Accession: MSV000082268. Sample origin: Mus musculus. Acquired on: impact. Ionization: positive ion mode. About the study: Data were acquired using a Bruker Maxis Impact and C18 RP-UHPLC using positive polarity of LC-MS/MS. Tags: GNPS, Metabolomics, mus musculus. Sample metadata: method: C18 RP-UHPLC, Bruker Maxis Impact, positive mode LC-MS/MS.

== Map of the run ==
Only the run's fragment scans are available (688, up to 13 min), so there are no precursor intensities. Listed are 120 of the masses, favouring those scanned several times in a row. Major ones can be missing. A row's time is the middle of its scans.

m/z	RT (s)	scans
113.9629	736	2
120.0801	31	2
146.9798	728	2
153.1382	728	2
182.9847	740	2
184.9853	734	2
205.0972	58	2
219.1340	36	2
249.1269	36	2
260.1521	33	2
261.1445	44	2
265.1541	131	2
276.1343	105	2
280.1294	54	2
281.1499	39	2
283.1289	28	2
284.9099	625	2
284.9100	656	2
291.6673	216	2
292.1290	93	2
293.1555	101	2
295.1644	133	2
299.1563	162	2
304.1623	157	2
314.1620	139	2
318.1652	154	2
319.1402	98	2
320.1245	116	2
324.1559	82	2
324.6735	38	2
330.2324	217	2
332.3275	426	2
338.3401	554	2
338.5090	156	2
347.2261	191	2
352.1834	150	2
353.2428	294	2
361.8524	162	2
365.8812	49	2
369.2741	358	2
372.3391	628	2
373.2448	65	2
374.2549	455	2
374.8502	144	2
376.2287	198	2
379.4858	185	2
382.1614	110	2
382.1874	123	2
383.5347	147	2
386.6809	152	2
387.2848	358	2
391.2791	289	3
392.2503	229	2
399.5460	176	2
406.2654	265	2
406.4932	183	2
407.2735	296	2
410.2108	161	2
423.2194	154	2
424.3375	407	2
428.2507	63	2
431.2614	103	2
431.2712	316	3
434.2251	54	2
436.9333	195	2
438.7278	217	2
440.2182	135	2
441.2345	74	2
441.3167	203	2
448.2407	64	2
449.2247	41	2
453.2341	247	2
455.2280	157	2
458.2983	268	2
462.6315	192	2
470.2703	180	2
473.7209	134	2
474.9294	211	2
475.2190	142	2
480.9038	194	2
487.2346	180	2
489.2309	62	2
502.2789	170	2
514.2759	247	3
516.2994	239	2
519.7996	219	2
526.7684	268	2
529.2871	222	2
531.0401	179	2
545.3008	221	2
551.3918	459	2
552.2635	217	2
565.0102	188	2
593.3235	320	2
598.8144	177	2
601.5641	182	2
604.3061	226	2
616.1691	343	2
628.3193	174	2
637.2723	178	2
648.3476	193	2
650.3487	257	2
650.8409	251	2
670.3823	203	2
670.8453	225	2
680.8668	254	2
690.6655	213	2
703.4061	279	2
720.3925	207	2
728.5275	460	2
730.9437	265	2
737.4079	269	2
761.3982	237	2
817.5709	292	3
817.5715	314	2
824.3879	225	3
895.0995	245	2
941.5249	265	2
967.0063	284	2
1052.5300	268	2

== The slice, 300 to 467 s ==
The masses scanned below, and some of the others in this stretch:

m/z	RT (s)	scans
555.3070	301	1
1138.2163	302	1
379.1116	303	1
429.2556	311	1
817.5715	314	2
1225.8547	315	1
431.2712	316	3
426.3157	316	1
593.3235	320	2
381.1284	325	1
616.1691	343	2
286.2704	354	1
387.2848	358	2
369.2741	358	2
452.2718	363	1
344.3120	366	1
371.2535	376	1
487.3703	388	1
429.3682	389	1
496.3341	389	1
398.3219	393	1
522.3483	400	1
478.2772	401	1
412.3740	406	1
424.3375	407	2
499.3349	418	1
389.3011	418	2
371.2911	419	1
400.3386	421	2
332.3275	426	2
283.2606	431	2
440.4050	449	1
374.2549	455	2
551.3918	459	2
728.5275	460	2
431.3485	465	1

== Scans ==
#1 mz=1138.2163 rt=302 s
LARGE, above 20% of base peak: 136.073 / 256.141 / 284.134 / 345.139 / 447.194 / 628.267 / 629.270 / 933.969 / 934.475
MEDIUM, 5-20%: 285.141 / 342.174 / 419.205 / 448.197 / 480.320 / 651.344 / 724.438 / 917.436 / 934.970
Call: No annotation.

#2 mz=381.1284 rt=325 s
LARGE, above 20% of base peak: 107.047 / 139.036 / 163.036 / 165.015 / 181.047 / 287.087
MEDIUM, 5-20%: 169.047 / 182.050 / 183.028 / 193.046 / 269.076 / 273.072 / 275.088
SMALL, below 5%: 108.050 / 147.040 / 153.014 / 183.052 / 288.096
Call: Unassigned.

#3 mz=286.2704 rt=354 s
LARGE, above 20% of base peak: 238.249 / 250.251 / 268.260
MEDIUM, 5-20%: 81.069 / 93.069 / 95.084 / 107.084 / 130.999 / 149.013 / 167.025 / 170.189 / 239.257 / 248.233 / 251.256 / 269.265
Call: Likely formula C17H35NO2 ([M+H]+, ion C17H36NO2+). Estimated probability 0.97.
Assigned peaks: 81.069 = C6H9+ | 93.069 = C7H9+ | 95.084 = C7H11+ | 107.084 = C8H11+ | 170.189 = C11H24N+ | 250.251 = C17H32N+ | 268.260 = C17H34NO+

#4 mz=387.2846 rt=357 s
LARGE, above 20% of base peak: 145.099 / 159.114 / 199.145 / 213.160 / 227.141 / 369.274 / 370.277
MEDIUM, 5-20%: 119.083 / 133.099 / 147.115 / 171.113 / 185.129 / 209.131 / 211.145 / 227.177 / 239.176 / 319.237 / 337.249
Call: Cholic Acid, Methyl Ester, COC(=O)CCC(C)C1CCC2C3C(O)CC4CC(O)CCC4(C)C3CC(O)C12C; C25H42O5, [M+H-2H2O]+. No standard was run. Estimated probability 0.91. Likely class: Steroids and steroid derivatives.
Assigned peaks: 119.083 = C9H11+ | 133.099 = C10H13+ | 145.099 = C11H13+ | 147.115 = C11H15+ | 209.131 = C16H17+ | 227.141 = C16H19O+ | 227.177 = C17H23+ | 319.237 = C24H31+ | 337.249 = C24H33O+ | 369.274 = C25H37O2+
Structure candidates for C25H42O5 [M+H-2H2O]+, most likely first: Cholic Acid, Methyl Ester, COC(=O)CCC(C)C1CCC2C3C(O)CC4CC(O)CCC4(C)C3CC(O)C12C (0.91) | other (0.09)

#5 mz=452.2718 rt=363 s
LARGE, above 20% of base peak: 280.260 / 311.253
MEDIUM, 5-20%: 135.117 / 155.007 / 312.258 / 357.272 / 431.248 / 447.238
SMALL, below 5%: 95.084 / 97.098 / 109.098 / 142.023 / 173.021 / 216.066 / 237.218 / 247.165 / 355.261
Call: Neutral losses: C2H8NO4P to 311.253. Low-mass fragments fit 135.117 C10H15+.

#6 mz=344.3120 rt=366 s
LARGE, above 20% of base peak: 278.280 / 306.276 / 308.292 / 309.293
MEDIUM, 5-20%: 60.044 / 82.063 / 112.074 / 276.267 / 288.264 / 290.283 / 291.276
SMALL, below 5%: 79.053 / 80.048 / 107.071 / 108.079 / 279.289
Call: Likely formula C20H41NO3 ([M+H]+, ion C20H42NO3+). Estimated probability 0.98.
Assigned peaks: 60.044 = C2H6NO+ | 79.053 = C6H7+ | 82.063 = C5H8N+ | 112.074 = C6H10NO+ | 276.267 = C19H34N+ | 290.283 = C20H36N+ | 308.292 = C20H38NO+

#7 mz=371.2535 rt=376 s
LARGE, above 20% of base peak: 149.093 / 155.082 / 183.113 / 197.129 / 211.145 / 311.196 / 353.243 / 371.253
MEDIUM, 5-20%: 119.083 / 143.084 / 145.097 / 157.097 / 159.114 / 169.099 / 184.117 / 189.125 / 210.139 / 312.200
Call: Neutral losses: H2O to 353.243. Candidate ion formulas, none certain: C22H36NaO3+, score 0.12.

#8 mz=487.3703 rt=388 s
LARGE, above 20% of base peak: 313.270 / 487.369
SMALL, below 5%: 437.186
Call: Ion formula probably C29H52NaO4+. This ion alone may not settle the call. Estimated probability 0.71.
Assigned peaks: 313.270 = C19H37O3+ | 487.369 = C29H52NaO4+ precursor

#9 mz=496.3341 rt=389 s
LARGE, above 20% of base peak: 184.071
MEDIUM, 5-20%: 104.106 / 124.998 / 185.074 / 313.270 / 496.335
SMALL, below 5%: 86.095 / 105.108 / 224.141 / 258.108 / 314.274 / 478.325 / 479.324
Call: The ion is C24H51NO7P+. Estimated probability 0.99. Likely class: Glycerophospholipids.
Assigned peaks: 86.095 = C5H12N+ | 104.106 = C5H14NO+ | 184.071 = C5H15NO4P+ | 313.270 = C19H37O3+ | 496.335 = C24H51NO7P+ precursor

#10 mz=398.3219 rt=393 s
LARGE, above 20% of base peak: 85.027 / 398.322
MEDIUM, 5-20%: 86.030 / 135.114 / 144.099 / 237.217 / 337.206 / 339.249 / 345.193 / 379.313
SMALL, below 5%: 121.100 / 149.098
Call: The ion is C23H44NO4+. Estimated probability 0.96. Likely class: Fatty Acyls. This scan alone may not settle the call.
Assigned peaks: 85.027 = C4H5O2+ | 121.100 = C9H13+ | 339.249 = C20H35O4+ | 398.322 = C23H44NO4+ precursor

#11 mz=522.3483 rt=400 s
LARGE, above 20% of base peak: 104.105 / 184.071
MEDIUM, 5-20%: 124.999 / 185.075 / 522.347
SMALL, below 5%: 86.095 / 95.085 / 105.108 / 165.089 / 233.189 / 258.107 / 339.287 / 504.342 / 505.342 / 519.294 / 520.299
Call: The ion is C26H53NO7P+. Estimated probability 1.00. Likely class: Glycerophospholipids.
Assigned peaks: 124.999 = C2H6O4P+ | 184.071 = C5H15NO4P+ | 339.287 = C21H39O3+ | 504.342 = C26H51NO6P+ | 522.347 = C26H53NO7P+ precursor

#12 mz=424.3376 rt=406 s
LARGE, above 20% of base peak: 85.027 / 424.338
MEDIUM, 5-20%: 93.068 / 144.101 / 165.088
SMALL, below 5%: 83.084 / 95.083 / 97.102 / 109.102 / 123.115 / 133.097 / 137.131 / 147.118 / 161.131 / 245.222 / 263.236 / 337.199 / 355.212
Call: [M]+ of CAR 18:2, C25H46NO4. Estimated probability 0.90.
Assigned peaks: 83.084 = C6H11+ | 85.027 = C4H5O2+ | 95.083 = C7H11+ | 97.102 = C7H13+ | 109.102 = C8H13+ | 123.115 = C9H15+ | 137.131 = C10H17+ | 144.101 = C7H14NO2+ | 161.131 = C12H17+ | 263.236 = C18H31O+ | 424.338 = C25H46NO4+ precursor

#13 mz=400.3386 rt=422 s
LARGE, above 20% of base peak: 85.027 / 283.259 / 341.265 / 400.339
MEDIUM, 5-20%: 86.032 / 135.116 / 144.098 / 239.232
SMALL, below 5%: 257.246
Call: The ion is C23H46NO4+. Estimated probability 1.00.
Assigned peaks: 85.027 = C4H5O2+ | 135.116 = C10H15+ | 283.259 = C18H35O2+ | 341.265 = C20H37O4+ | 400.339 = C23H46NO4+ precursor

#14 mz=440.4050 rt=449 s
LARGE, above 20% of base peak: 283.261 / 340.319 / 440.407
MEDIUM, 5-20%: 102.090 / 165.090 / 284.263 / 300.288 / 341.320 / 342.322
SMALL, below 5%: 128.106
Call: Likely formula C27H53NO3 ([M+H]+, ion C27H54NO3+). Estimated probability 0.96. Likely class: Fatty Acyls.
Assigned peaks: 102.090 = C5H12NO+ | 128.106 = C7H14NO+ | 165.090 = C10H13O2+ | 283.261 = C18H35O2+ | 300.288 = C18H38NO2+ | 340.319 = C21H42NO2+ | 440.407 = C27H54NO3+ precursor
Structure candidates for C27H53NO3 [M+H]+, most likely first: CCCCCCCCCCCCCCCC(=O)OCCN1C(C)(C)CC(O)CC1(C)C (in silico) (0.21) | other (0.79)

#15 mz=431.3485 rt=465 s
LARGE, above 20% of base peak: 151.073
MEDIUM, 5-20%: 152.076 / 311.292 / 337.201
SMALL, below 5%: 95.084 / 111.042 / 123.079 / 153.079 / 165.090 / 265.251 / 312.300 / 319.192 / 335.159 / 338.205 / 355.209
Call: The ion is C28H47O3+. Estimated probability 0.92.
Assigned peaks: 123.079 = C8H11O+ | 151.073 = C9H11O2+ | 311.292 = C20H39O2+
Structure candidates for C28H46O3 [M+H]+, most likely first: Cc1c(O)cc2c(c1C)OC(C)(CCCC(C)CCCC(C)CCCC(C)C)CC2=O (0.07) | CC(=CCC1=C(O)C(C)=C(C)C(=O)C1=O)CCCC(C)CCCC(C)CCCC(C)C (0.05) | Cc1c(O)cc2c(c1C)OC(C)(CCCC(C)CCCC(C)CCC1OC1(C)C)CC2 (in silico) (0.03) | Cc1c(O)cc2c(c1C)OC(C)(CCCC(C)CCCC(C)CCCC(C)C=O)CC2 (in silico) (0.03) | other (0.82)

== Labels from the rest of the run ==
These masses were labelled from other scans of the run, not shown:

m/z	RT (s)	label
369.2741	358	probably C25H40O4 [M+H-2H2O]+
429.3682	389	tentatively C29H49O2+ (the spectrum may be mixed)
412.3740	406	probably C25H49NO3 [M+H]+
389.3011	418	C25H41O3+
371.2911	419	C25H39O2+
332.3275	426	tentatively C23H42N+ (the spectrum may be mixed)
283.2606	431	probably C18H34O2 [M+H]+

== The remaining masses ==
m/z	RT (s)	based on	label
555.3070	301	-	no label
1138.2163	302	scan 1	no label
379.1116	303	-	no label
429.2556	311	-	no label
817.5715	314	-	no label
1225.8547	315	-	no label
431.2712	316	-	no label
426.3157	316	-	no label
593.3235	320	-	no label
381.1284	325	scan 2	no label
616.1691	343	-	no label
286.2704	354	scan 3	probably C17H35NO2 [M+H]+
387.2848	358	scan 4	Cholic Acid, Methyl Ester, C25H42O5 [M+H-2H2O]+
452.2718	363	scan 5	no label
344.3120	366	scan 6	probably C20H41NO3 [M+H]+
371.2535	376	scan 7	no label
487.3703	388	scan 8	tentatively C29H52NaO4+
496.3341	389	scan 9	C24H51NO7P+
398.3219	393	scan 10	probably C23H44NO4+
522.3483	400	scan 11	C26H53NO7P+
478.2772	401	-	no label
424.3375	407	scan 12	CAR 18:2, C25H46NO4 [M]+
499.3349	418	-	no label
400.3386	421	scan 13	C23H46NO4+
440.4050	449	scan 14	probably C27H53NO3 [M+H]+
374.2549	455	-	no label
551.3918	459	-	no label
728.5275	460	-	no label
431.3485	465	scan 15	C28H47O3+